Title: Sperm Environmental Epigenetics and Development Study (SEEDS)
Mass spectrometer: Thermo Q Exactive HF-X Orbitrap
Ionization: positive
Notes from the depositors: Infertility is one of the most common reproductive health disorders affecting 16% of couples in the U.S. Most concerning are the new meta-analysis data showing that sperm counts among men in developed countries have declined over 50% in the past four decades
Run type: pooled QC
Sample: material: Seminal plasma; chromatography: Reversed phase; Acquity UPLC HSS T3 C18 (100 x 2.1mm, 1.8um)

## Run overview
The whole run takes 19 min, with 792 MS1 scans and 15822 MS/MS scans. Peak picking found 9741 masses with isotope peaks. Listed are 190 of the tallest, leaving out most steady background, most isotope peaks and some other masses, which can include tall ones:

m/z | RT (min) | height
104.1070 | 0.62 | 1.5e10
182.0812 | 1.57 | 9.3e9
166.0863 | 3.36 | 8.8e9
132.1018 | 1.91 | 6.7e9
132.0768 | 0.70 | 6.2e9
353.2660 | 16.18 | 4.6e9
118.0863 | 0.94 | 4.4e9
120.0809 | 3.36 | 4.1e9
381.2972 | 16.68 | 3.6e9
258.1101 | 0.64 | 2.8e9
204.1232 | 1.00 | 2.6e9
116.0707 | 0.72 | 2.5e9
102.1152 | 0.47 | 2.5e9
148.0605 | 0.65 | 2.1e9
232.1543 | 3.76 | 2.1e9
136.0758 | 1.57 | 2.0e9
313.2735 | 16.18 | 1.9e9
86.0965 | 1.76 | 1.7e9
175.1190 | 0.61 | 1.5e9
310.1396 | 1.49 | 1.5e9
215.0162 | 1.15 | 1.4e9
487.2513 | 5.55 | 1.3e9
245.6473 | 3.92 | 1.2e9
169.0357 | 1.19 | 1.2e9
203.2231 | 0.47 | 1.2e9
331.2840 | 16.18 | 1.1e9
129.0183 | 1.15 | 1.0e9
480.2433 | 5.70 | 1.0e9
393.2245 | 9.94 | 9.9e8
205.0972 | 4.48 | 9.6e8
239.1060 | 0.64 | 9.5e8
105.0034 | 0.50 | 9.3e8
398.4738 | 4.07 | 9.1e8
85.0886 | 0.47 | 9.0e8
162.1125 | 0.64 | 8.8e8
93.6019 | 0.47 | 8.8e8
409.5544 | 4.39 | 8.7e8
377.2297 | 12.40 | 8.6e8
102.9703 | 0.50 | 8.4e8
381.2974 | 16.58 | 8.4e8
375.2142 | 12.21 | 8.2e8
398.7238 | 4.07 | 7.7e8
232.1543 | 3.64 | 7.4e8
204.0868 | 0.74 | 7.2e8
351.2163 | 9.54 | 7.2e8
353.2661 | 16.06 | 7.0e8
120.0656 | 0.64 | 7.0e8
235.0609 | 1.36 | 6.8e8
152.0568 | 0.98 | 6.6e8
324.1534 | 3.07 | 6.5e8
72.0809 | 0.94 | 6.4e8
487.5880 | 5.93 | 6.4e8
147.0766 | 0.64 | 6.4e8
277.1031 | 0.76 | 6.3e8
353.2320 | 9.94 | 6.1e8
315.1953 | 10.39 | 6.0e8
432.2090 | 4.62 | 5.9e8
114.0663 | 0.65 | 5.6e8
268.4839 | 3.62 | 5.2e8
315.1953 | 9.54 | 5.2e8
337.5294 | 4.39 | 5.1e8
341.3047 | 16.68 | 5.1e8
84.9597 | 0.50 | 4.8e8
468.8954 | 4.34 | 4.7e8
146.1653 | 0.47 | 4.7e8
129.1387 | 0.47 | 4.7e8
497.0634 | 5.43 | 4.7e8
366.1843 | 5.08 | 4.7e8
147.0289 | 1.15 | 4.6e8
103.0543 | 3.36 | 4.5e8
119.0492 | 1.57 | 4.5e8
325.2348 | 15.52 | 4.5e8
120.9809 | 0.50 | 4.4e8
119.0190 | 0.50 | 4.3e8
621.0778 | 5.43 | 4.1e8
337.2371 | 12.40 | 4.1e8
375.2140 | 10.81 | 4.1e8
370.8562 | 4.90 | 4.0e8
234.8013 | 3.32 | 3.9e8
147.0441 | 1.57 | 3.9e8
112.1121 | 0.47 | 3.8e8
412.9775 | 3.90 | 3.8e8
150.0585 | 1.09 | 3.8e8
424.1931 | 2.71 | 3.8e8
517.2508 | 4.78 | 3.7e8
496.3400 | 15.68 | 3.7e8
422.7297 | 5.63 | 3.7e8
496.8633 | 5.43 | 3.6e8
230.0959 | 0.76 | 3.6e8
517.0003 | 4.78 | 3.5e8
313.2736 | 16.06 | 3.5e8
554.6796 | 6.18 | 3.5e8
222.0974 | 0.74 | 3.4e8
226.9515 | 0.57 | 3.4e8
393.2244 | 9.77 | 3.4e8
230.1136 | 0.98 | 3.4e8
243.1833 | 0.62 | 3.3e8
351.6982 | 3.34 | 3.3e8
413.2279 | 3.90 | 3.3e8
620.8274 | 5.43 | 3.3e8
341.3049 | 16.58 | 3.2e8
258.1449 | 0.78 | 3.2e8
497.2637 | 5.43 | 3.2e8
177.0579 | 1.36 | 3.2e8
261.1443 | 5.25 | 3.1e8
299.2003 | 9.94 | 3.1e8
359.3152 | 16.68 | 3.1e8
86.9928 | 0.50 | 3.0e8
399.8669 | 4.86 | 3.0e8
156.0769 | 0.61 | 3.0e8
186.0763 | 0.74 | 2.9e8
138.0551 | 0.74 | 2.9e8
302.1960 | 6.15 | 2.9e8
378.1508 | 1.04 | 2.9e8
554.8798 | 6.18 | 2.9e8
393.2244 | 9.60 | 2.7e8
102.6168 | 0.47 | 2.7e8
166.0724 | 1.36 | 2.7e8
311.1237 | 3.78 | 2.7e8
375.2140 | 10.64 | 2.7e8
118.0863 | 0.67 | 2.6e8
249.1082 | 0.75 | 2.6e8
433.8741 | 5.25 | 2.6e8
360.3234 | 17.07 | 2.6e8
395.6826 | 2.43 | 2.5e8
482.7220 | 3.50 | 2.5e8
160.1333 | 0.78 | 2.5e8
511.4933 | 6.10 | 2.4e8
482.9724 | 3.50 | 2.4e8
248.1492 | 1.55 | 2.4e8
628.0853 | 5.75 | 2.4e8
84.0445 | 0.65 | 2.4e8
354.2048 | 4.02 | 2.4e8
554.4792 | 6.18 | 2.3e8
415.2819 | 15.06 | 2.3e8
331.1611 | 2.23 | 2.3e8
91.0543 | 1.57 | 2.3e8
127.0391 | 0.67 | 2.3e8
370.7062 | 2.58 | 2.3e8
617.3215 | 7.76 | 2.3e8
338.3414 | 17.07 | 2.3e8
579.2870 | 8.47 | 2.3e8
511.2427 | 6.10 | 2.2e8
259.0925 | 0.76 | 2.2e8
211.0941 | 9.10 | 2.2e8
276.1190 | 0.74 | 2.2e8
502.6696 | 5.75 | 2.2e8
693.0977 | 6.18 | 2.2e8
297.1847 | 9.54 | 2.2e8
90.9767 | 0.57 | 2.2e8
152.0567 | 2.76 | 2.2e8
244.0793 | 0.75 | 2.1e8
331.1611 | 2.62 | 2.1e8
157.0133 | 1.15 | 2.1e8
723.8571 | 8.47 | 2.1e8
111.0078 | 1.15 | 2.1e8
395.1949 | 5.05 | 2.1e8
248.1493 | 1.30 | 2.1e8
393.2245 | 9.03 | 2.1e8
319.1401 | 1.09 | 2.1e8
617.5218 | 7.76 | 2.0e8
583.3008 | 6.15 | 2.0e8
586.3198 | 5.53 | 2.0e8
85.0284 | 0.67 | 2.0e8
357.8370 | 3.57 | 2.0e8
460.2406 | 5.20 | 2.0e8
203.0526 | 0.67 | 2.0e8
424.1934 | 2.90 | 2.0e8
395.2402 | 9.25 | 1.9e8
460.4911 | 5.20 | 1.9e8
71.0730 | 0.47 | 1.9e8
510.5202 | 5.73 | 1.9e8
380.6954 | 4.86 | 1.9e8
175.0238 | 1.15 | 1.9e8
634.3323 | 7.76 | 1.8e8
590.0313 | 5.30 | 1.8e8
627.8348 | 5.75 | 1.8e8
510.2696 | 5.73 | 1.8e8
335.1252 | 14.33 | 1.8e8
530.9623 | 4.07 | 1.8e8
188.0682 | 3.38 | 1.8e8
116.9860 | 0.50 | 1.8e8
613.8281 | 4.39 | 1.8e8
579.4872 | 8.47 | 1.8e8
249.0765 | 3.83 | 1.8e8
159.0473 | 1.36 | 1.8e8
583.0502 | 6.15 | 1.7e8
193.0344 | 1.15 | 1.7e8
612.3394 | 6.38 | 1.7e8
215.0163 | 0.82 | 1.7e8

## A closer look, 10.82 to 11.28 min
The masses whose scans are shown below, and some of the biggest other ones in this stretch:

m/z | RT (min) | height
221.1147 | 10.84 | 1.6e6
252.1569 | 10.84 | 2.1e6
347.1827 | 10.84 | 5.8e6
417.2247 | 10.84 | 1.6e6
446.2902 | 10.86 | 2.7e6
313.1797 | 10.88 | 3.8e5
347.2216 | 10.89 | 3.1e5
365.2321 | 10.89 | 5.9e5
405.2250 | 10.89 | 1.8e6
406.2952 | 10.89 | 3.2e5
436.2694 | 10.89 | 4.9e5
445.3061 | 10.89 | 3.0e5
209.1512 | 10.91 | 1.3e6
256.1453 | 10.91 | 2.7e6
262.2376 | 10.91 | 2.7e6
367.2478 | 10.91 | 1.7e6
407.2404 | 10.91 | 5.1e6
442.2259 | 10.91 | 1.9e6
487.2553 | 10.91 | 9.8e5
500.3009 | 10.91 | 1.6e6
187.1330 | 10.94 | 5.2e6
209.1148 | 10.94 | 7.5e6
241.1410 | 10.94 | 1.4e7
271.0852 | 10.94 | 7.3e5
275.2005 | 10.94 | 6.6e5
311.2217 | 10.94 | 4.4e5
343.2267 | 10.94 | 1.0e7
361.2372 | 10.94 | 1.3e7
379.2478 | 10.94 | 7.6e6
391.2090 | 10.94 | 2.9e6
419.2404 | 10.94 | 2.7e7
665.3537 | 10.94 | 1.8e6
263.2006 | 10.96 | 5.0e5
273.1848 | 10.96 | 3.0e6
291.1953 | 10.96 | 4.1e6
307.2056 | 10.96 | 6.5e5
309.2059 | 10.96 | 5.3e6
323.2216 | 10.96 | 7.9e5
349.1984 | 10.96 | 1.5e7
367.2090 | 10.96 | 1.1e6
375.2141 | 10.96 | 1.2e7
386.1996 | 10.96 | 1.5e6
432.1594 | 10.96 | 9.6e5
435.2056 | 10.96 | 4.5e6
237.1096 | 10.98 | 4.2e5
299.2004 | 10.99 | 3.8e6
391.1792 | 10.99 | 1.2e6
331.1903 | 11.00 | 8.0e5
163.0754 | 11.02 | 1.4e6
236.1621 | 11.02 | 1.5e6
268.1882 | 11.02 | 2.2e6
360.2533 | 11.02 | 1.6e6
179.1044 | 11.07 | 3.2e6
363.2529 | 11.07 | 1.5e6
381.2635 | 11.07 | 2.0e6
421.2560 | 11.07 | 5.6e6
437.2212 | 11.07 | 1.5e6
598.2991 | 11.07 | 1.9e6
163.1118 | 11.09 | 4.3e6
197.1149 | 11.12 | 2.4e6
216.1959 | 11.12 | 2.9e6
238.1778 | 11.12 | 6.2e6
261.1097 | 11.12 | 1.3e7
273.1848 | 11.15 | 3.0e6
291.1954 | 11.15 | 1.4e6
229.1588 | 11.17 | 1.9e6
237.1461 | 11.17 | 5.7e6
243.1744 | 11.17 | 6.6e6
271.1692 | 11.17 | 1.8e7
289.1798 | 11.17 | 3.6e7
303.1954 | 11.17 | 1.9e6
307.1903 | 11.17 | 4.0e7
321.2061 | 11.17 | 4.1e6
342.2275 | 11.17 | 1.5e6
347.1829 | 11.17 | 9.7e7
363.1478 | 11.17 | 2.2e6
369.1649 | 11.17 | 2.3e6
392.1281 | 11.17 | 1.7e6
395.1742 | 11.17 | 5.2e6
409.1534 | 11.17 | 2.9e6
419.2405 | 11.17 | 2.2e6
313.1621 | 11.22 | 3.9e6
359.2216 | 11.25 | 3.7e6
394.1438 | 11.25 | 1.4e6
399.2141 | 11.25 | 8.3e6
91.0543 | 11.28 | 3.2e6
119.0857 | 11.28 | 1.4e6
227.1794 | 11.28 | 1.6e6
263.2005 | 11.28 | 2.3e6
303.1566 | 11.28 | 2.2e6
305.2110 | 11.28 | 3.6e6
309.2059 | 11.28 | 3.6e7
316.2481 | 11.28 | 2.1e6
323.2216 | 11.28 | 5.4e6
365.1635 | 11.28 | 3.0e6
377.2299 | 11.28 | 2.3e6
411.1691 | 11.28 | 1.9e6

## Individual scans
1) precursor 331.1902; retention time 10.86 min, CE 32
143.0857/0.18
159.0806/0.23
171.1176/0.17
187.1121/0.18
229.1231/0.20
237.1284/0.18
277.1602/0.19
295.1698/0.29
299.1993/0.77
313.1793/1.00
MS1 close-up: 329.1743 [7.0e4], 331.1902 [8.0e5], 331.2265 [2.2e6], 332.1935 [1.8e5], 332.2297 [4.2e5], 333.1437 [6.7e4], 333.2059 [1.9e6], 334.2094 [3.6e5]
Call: Composition C20H27O4+; not identified further.

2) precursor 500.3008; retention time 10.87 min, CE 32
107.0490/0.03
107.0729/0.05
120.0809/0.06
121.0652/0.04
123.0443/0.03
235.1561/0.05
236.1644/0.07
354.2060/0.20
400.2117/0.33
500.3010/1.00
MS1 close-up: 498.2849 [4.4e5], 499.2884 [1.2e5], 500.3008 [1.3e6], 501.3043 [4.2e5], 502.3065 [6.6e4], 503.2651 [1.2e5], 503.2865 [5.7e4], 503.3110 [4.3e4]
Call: Composition C29H42NO6+; not identified further. Likely class: Carboxylic acids and derivatives.

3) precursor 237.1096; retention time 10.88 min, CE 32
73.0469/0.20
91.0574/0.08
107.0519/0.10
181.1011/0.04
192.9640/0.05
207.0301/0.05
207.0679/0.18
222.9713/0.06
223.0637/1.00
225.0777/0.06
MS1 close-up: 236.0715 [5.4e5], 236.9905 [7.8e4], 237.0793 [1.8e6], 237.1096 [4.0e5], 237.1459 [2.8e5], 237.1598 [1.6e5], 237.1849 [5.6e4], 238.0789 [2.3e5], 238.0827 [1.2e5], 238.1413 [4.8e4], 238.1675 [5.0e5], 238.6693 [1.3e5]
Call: Reads as siloxane background ion. The spectrum may be mixed.

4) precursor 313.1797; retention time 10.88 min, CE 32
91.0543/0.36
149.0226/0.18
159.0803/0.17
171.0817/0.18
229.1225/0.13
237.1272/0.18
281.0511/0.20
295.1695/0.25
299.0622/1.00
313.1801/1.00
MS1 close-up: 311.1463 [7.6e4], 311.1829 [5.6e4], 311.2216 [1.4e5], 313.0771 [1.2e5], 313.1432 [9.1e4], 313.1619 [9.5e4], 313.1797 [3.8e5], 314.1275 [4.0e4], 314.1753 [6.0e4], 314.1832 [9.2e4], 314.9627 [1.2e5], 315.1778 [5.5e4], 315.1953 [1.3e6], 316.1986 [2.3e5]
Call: Precursor loses H2O to 295.1695. Fragments with one fitting formula: 91.0543 C7H7+. Commonly read as 91.0543 (benzyl or tropylium), though other structures fit. No formula scored well. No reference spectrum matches.

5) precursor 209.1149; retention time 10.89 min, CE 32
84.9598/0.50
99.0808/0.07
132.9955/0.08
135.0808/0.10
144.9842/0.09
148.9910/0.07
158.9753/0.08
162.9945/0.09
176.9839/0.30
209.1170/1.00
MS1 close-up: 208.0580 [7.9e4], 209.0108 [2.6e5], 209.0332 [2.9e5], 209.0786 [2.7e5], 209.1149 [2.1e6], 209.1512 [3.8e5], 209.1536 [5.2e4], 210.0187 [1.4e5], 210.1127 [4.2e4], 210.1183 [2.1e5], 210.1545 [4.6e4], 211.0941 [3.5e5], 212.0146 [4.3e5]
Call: Fragments with one fitting formula: 135.0808 C9H11O+, 99.0808 C6H11O+. No formula scored well. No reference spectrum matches.

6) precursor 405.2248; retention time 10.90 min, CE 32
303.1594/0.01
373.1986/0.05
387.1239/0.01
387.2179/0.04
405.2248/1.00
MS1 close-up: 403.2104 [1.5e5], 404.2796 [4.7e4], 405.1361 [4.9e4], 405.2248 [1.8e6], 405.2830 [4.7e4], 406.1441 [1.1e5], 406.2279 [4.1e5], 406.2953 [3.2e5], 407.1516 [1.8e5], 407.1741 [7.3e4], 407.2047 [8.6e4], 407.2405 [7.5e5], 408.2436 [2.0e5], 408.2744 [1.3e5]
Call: Precursor loses CH4O to 373.1986. C21H34NaO6+; most likely C21H34O6 as [M+Na]+. No structure assigned.

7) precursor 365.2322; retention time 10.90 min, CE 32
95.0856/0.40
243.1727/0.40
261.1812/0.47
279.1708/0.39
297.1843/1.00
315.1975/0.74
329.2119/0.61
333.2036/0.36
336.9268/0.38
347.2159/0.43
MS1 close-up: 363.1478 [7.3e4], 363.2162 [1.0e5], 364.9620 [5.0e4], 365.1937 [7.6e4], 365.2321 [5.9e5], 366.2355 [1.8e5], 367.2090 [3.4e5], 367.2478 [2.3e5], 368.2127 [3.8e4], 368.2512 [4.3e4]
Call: Precursor loses 2 H2O to 329.2119. Composition C21H33O5+; not identified further. Another ion of the same compound would help confirm this.

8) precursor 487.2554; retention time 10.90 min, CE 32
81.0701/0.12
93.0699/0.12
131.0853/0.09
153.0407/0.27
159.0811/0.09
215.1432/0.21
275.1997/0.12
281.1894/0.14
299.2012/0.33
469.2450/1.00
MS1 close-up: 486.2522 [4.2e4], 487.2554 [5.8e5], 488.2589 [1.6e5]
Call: Precursor loses H2O to 469.2450. Tentative composition C25H35N4O6+.

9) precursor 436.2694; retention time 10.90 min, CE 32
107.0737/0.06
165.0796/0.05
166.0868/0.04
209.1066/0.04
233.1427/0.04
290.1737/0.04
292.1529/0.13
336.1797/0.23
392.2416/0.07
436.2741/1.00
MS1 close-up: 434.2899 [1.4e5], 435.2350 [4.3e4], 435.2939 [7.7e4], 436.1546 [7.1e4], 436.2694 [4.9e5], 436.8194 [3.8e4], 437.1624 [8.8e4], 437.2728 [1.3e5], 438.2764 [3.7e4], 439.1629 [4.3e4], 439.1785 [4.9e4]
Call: Fragments with one fitting formula: 166.0868 C9H12NO2+. No formula scored well. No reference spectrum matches.

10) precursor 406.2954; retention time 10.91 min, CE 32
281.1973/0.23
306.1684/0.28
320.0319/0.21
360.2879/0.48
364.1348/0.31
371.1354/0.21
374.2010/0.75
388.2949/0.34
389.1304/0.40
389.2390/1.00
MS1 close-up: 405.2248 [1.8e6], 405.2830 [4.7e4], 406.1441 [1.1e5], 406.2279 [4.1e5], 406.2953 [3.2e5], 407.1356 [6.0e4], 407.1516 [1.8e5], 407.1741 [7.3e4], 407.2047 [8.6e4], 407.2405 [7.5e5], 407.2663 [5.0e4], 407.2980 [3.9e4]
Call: Composition C24H40NO4+; not identified further. A better scan would help confirm this. The spectrum may be mixed.

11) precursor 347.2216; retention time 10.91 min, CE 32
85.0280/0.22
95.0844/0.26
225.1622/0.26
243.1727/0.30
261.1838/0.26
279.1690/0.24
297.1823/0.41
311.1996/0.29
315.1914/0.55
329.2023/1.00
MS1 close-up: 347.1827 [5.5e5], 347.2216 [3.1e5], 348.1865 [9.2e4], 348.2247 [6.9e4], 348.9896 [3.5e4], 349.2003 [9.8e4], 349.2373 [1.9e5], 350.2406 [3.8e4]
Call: Tentative composition C21H31O4+. The spectrum may be mixed.

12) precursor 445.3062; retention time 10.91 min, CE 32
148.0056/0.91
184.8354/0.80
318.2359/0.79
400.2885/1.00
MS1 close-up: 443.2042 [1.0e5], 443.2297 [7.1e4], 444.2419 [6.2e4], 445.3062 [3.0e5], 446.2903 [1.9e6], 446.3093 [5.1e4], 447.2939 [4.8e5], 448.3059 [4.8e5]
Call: Tentative composition C26H41N2O4+. Another ion of the same compound would help confirm this.

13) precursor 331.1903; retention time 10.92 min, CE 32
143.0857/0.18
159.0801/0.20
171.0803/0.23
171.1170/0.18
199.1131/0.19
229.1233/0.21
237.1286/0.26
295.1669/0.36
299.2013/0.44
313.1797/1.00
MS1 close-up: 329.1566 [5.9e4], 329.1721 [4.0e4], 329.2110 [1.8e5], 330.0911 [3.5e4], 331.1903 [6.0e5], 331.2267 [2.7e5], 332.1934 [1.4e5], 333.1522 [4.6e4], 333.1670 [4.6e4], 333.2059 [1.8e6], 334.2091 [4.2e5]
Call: Composition C20H27O4+; not identified further.

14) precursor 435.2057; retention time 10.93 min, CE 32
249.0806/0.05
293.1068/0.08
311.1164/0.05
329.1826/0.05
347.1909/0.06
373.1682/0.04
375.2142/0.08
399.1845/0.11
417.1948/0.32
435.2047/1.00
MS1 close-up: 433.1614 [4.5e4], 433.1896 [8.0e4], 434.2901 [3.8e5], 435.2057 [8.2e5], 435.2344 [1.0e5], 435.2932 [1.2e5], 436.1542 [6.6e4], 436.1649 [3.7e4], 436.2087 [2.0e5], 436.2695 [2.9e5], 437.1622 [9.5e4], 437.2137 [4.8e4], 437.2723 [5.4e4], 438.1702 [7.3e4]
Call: Precursor loses H2O to 417.1948, 2 H2O to 399.1845. Formula candidates: C21H31N4O4S+, score 0.18. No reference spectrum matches.

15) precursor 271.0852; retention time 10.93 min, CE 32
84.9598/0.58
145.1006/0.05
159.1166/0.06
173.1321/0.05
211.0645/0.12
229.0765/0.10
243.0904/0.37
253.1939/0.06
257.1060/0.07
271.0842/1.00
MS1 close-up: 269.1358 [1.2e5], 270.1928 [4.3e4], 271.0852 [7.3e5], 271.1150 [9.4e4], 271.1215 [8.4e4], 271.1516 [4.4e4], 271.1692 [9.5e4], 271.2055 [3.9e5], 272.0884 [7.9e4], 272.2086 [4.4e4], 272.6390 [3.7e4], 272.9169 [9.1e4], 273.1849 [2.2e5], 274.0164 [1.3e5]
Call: Precursor loses CO to 243.0904, C2H4O2 to 211.0645. No formula scored well. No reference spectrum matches.

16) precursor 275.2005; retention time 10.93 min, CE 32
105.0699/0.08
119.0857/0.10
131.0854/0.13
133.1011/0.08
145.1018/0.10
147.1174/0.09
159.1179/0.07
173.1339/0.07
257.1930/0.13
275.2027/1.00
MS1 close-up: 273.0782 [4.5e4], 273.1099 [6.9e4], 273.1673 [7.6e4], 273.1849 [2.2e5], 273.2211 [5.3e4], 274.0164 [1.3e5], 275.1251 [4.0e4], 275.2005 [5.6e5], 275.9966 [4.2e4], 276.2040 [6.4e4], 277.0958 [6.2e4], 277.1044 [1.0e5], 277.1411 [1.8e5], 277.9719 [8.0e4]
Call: Appears at about the same time as scan 8, which has this ion among its fragments, so it may be a piece broken off in the ion source. Going by this scan only: Fragments with one fitting formula: 147.1174 C11H15+, 145.1018 C11H13+, 131.0854 C10H11+, 119.0857 C9H11+, 105.0699 C8H9+. No formula scored well. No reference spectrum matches.

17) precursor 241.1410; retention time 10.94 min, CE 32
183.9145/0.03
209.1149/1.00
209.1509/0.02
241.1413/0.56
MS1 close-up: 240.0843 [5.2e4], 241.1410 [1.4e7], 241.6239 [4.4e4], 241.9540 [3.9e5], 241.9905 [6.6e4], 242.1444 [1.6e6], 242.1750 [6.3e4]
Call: Precursor loses CH4O to 209.1149. Tentative composition C11H22NaO4+.

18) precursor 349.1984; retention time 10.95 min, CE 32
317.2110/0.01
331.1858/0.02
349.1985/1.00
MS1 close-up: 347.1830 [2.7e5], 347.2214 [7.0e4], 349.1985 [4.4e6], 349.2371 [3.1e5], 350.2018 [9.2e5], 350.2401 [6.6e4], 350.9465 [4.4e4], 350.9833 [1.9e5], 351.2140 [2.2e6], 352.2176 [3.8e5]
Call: Tentative composition C18H30NaO5+. A better scan would help confirm this.

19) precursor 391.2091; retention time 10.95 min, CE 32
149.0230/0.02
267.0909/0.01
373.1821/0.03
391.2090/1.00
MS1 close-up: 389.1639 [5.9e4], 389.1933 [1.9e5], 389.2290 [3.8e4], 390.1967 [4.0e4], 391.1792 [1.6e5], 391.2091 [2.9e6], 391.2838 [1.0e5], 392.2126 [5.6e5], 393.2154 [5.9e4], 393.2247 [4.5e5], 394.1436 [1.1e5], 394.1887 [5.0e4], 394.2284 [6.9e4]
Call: Tentative composition C20H32NaO6+. A better scan would help confirm this.

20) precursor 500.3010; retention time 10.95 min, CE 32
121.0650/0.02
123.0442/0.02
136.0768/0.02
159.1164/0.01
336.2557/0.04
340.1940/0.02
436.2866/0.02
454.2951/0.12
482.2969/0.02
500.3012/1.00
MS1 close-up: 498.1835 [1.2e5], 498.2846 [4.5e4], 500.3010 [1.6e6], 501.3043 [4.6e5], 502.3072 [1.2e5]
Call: C29H42NO6+; most likely C29H41NO6 as [M+H]+. No structure assigned. Likely class: Carboxylic acids and derivatives.

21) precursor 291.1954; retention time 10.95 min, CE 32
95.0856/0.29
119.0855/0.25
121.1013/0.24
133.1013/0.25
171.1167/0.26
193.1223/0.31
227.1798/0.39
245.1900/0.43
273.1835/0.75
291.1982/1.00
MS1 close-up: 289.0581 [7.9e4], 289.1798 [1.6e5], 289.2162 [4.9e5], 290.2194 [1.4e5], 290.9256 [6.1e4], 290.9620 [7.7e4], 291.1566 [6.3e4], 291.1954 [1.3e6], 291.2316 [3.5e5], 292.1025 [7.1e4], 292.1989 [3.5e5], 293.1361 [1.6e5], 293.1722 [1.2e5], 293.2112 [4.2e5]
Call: Precursor loses CH2O2 to 245.1900, CH2O2 + H2O to 227.1798. Fragments with one fitting formula: 171.1167 C13H15+, 133.1013 C10H13+, 121.1013 C9H13+, 119.0855 C9H11+, 95.0856 C7H11+. No formula scored well. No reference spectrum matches.

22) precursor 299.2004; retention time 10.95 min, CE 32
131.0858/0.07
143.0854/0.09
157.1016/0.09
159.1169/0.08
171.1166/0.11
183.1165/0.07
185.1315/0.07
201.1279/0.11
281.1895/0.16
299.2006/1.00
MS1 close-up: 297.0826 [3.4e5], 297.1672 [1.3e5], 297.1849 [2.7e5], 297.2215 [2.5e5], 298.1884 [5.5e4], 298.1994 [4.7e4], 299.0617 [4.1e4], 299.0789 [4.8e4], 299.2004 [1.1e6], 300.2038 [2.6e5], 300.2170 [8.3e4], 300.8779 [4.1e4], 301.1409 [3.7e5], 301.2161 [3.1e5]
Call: Composition C20H27O2+; not identified further.

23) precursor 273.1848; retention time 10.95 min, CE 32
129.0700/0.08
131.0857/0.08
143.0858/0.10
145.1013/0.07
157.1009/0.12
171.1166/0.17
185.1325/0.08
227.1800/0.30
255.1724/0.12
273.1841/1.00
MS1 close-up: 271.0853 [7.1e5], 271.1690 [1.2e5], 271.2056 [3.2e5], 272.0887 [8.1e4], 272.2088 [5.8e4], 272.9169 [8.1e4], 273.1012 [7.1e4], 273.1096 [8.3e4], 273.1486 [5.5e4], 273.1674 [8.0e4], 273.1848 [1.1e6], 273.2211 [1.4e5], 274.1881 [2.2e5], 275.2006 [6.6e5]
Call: Composition C18H25O2+; not identified further.

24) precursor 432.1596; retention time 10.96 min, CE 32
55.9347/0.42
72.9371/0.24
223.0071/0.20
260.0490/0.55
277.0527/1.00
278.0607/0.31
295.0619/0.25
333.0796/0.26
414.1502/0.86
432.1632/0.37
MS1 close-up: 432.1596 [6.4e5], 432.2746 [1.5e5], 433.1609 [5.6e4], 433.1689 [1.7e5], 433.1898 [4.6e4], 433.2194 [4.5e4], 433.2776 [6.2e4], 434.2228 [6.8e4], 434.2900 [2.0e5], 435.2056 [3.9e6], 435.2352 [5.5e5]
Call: Precursor loses H2O to 414.1502. No formula scored well. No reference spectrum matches.

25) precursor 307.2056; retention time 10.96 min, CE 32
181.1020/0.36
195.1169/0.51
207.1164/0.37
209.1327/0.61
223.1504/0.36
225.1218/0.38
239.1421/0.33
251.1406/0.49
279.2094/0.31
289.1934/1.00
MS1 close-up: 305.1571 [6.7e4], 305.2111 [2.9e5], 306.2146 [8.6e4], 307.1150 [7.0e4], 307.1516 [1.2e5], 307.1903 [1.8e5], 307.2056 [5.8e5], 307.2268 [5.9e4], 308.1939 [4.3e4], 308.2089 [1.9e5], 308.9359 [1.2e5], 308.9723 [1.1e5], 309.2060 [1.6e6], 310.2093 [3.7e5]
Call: Precursor loses C5H8 to 239.1421. No formula scored well. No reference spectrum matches.

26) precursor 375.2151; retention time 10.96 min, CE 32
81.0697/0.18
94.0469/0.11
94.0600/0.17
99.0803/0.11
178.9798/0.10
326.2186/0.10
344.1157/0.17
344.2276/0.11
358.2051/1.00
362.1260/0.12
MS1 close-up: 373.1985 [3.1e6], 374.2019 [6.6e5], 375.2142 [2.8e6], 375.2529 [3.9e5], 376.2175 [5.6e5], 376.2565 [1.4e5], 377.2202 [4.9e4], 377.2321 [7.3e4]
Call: Composition C20H32NaO5+; not identified further. A better scan would help confirm this. Much of the strong signal is not assigned to this ion.

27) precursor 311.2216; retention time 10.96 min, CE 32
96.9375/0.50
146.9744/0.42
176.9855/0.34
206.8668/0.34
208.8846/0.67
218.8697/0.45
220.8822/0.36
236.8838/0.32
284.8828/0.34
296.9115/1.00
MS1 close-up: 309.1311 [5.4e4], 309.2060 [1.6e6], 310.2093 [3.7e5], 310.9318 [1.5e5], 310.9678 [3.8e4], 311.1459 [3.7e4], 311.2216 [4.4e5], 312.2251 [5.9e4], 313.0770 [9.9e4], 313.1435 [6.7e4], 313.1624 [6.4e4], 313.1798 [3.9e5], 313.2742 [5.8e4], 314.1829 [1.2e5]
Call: Composition C18H31O4+; not identified further. A better scan would help confirm this. Much of the strong signal is not assigned to this ion.

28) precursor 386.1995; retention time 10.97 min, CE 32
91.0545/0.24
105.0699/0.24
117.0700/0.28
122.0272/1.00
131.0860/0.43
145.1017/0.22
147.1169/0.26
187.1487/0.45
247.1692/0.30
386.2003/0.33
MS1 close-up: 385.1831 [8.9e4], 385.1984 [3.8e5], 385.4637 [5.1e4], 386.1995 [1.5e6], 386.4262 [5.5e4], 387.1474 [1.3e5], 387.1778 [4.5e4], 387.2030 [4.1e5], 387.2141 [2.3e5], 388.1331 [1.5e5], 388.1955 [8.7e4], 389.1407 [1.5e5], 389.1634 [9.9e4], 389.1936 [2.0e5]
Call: C19H32NO5S+; most likely C19H31NO5S as [M+H]+. No structure assigned.
Candidates for C19H31NO5S [M+H]+, with the chance of each: 13% CC1CCCC=CC2CCCC2C(O)C(SCC(N)C(=O)O)CC(=O)O1 (in silico); 87% something else

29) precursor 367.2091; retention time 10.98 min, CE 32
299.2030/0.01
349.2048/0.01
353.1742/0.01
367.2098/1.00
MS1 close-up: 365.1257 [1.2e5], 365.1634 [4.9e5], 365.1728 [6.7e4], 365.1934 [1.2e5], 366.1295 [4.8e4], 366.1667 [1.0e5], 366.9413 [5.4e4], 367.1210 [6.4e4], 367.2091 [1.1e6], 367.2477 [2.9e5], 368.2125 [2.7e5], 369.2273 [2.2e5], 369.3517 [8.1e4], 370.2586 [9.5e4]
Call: Tentative composition C18H32NaO6+. A better scan would help confirm this.

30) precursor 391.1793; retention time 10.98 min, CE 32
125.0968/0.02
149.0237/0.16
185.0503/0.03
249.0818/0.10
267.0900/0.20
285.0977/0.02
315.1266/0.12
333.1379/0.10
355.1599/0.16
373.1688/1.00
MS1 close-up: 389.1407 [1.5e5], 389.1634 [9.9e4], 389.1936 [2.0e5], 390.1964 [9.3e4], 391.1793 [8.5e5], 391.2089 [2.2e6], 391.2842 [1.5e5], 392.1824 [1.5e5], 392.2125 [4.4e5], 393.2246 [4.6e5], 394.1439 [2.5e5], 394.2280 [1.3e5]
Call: Precursor loses H2O to 373.1688. Formula candidates: C19H27N4O3S+, score 0.20. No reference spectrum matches. The spectrum may be mixed.

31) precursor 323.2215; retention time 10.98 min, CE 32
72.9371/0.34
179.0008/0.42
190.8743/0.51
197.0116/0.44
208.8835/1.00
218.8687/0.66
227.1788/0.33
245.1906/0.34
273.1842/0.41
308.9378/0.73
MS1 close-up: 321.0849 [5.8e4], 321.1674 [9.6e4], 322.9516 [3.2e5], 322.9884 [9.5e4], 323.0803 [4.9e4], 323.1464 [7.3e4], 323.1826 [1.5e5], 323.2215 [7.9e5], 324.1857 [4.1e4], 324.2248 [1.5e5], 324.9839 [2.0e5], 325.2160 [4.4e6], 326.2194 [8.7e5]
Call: Composition C19H31O4+; not identified further. A better scan would help confirm this. Much of the strong signal is not assigned to this ion.

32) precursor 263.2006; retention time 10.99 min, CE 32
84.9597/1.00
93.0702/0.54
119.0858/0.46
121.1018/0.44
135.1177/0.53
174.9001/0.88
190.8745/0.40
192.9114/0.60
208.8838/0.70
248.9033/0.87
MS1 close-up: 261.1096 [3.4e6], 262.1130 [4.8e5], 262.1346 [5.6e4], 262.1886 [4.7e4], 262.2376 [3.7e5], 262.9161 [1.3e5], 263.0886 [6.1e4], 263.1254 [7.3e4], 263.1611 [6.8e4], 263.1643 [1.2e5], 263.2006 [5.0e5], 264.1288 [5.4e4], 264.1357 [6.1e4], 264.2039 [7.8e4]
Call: Fragments with one fitting formula: 121.1018 C9H13+, 119.0858 C9H11+, 93.0702 C7H9+. No formula scored well. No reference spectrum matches.

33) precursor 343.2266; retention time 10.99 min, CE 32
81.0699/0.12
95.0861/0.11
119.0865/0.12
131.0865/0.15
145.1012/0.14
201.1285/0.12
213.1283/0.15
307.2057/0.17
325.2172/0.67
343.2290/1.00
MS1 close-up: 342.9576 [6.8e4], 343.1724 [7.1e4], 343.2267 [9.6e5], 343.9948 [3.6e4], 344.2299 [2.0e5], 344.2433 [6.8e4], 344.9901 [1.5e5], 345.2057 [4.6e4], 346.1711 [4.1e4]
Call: Composition C22H31O3+; not identified further.

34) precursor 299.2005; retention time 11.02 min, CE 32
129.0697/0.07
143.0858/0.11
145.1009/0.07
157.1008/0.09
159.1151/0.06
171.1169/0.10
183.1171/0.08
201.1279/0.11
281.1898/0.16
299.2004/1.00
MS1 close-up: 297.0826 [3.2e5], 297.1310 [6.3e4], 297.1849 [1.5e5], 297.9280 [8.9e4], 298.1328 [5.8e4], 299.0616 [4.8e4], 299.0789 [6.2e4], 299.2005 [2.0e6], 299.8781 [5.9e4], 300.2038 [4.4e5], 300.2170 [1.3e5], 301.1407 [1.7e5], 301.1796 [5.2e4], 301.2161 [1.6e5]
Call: Composition C20H27O2+; not identified further.

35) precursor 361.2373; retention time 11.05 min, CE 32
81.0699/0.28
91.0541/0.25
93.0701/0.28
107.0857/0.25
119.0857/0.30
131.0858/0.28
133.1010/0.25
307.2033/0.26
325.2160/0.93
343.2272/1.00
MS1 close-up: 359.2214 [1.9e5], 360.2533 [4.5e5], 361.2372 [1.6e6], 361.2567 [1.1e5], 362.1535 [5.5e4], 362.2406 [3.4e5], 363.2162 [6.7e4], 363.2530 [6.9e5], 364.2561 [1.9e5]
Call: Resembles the [M+H-H2O]+ spectrum of Gitoxigenin (CC12CCC(O)CC1CCC1C2CCC2(C)C(C3=CC(=O)OC3)C(O)CC12O, m/z 373.2373); the precursor differs by -C. 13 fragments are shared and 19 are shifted. Ion formula C22H33O4+. The link is tentative.

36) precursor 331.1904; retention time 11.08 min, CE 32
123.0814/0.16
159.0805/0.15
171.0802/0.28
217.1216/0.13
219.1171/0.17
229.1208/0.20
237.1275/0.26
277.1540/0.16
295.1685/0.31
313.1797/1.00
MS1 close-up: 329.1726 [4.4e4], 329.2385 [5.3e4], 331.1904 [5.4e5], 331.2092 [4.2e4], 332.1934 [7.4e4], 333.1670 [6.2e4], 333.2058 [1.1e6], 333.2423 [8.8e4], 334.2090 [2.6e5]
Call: Composition C20H27O4+; not identified further.

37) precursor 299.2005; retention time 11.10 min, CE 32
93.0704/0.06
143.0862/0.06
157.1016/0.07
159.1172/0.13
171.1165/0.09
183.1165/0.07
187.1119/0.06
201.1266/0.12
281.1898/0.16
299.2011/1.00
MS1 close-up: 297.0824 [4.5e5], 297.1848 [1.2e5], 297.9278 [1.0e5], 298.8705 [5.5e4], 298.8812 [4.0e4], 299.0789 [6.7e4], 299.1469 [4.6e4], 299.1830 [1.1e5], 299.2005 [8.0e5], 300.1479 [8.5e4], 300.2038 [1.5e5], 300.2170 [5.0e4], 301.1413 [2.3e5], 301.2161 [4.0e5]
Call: Composition C20H27O2+; not identified further.
Candidates for C20H30O4 [M+H-2H2O]+, with the chance of each: 12% Prostaglandin J2, CCCCCC(O)C=CC1C(=O)C=CC1CC=CCCCC(=O)O; 88% something else

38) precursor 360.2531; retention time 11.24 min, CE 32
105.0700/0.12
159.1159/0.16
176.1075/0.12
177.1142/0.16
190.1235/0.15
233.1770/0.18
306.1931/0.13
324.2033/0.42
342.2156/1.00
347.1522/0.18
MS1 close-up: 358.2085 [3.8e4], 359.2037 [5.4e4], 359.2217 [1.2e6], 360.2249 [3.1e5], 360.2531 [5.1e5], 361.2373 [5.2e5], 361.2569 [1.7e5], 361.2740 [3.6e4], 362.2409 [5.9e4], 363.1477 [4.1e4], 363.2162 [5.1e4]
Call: Fragments with one fitting formula: 105.0700 C8H9+. No formula scored well. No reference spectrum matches.

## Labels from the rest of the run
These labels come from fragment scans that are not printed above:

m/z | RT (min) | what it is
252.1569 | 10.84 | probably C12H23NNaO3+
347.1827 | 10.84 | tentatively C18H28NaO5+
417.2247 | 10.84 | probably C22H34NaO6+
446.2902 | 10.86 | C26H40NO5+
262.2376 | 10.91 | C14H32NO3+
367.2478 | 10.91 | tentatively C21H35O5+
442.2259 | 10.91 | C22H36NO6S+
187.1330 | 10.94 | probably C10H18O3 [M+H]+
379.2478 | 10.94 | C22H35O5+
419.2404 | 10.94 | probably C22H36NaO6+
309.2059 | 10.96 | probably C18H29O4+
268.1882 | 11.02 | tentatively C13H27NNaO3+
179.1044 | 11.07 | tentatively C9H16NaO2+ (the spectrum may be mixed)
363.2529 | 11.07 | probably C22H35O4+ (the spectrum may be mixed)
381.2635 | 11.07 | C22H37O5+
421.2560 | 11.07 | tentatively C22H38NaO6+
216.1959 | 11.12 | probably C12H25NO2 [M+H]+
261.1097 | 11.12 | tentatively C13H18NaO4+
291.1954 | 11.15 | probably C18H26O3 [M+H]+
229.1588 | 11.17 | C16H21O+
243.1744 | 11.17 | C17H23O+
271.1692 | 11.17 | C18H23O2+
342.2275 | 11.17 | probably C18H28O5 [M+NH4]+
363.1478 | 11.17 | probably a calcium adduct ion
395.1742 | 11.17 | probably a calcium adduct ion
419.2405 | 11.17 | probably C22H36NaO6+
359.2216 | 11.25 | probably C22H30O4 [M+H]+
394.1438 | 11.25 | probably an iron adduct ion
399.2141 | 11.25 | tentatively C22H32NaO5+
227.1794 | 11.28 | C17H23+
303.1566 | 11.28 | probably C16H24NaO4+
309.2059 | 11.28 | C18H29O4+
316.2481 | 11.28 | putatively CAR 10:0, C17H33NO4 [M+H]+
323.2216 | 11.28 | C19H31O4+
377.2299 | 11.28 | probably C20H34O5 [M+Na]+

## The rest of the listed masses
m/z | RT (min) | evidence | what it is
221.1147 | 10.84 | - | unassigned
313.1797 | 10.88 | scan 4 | unassigned
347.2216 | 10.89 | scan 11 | tentatively C21H31O4+ (the spectrum may be mixed)
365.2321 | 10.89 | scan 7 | probably C21H33O5+
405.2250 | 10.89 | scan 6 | probably C21H34O6 [M+Na]+
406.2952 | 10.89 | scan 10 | probably C24H40NO4+ (the spectrum may be mixed)
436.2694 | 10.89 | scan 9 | unassigned
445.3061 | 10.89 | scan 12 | tentatively C26H41N2O4+
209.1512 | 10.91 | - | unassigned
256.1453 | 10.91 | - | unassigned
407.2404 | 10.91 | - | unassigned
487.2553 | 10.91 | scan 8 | tentatively C25H35N4O6+
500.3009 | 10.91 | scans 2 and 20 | probably C29H41NO6 [M+H]+
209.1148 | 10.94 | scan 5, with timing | probably [M+Na]+ of the molecule that gives 187.1330 (C10H18O3)
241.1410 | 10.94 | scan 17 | tentatively C11H22NaO4+
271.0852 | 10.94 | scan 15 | unassigned
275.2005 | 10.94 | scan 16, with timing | probably an in-source fragment of the molecule that gives 487.2553 (tentatively C25H35N4O6+)
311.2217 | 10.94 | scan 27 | probably C18H31O4+ (the spectrum may be mixed)
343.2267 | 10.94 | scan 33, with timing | probably [M+H-2H2O]+ of the molecule that gives 379.2478 (C22H34O5)
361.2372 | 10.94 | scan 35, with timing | probably [M+H-H2O]+ of the molecule that gives 379.2478 (C22H34O5)
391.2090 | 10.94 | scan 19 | tentatively C20H32NaO6+
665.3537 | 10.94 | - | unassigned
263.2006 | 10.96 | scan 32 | unassigned
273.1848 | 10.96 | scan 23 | C18H25O2+
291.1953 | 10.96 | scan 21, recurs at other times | unassigned (perhaps background, or a peak's tail)
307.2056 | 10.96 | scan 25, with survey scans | probably an isotope peak of 305.2110
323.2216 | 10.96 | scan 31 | probably C19H31O4+ (the spectrum may be mixed)
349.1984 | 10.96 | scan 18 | tentatively C18H30NaO5+
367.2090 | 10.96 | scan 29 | tentatively C18H32NaO6+
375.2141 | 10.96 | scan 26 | probably C20H32NaO5+ (the spectrum may be mixed)
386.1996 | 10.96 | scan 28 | probably C19H31NO5S [M+H]+
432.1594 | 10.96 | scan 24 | unassigned
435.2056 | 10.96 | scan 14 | unassigned
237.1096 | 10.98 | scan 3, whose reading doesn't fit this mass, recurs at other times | unassigned (perhaps background, or a peak's tail)
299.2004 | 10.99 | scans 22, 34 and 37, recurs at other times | C20H27O2+ (perhaps background, or a peak's tail)
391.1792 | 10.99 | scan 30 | unassigned
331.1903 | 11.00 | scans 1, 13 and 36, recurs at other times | C20H27O4+ (perhaps background, or a peak's tail)
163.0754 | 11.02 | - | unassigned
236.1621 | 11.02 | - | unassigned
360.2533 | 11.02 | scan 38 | unassigned
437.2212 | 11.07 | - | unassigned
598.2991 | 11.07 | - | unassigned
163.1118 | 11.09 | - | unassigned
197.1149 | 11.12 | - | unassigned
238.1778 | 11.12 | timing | probably [M+Na]+ of the molecule that gives 216.1959 (C12H25NO2)
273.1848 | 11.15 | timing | probably [M+H-H2O]+ of the molecule that gives 291.1954 (C18H26O3)
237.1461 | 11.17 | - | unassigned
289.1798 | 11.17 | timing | probably [M+H-2H2O]+ of the molecule that gives 342.2275 (C18H28O5)
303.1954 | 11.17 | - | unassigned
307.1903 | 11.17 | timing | probably [M+H-H2O]+ of the molecule that gives 342.2275 (C18H28O5)
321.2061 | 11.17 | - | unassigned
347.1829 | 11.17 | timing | probably [M+Na]+ of the molecule that gives 342.2275 (C18H28O5)
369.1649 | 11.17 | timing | probably [M+2Na-H]+ of the molecule that gives 342.2275 (C18H28O5)
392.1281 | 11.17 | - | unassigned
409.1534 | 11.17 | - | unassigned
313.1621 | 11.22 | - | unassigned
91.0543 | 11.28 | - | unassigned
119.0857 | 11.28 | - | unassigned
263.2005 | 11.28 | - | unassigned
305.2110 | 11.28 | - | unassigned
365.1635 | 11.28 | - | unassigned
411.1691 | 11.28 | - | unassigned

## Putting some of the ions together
- At 10.94 min, 2 masses probably come from one molecule, C10H18O3: 187.1330 [M+H]+ and 209.1148 [M+Na]+.
- At 10.94 min, 3 masses probably come from one molecule, C22H34O5: 379.2478 [M+H]+, 361.2372 [M+H-H2O]+ and 343.2267 [M+H-2H2O]+.
- At 11.12 min, 2 masses probably come from one molecule, C12H25NO2: 216.1959 [M+H]+ and 238.1778 [M+Na]+.
- At 11.15 min, 2 masses probably come from one molecule, C18H26O3: 291.1954 [M+H]+ and 273.1848 [M+H-H2O]+.
- At 11.17 min, 5 masses probably come from one molecule, C18H28O5: 342.2275 [M+NH4]+, 347.1829 [M+Na]+, 307.1903 [M+H-H2O]+, 289.1798 [M+H-2H2O]+ and 369.1649 [M+2Na-H]+.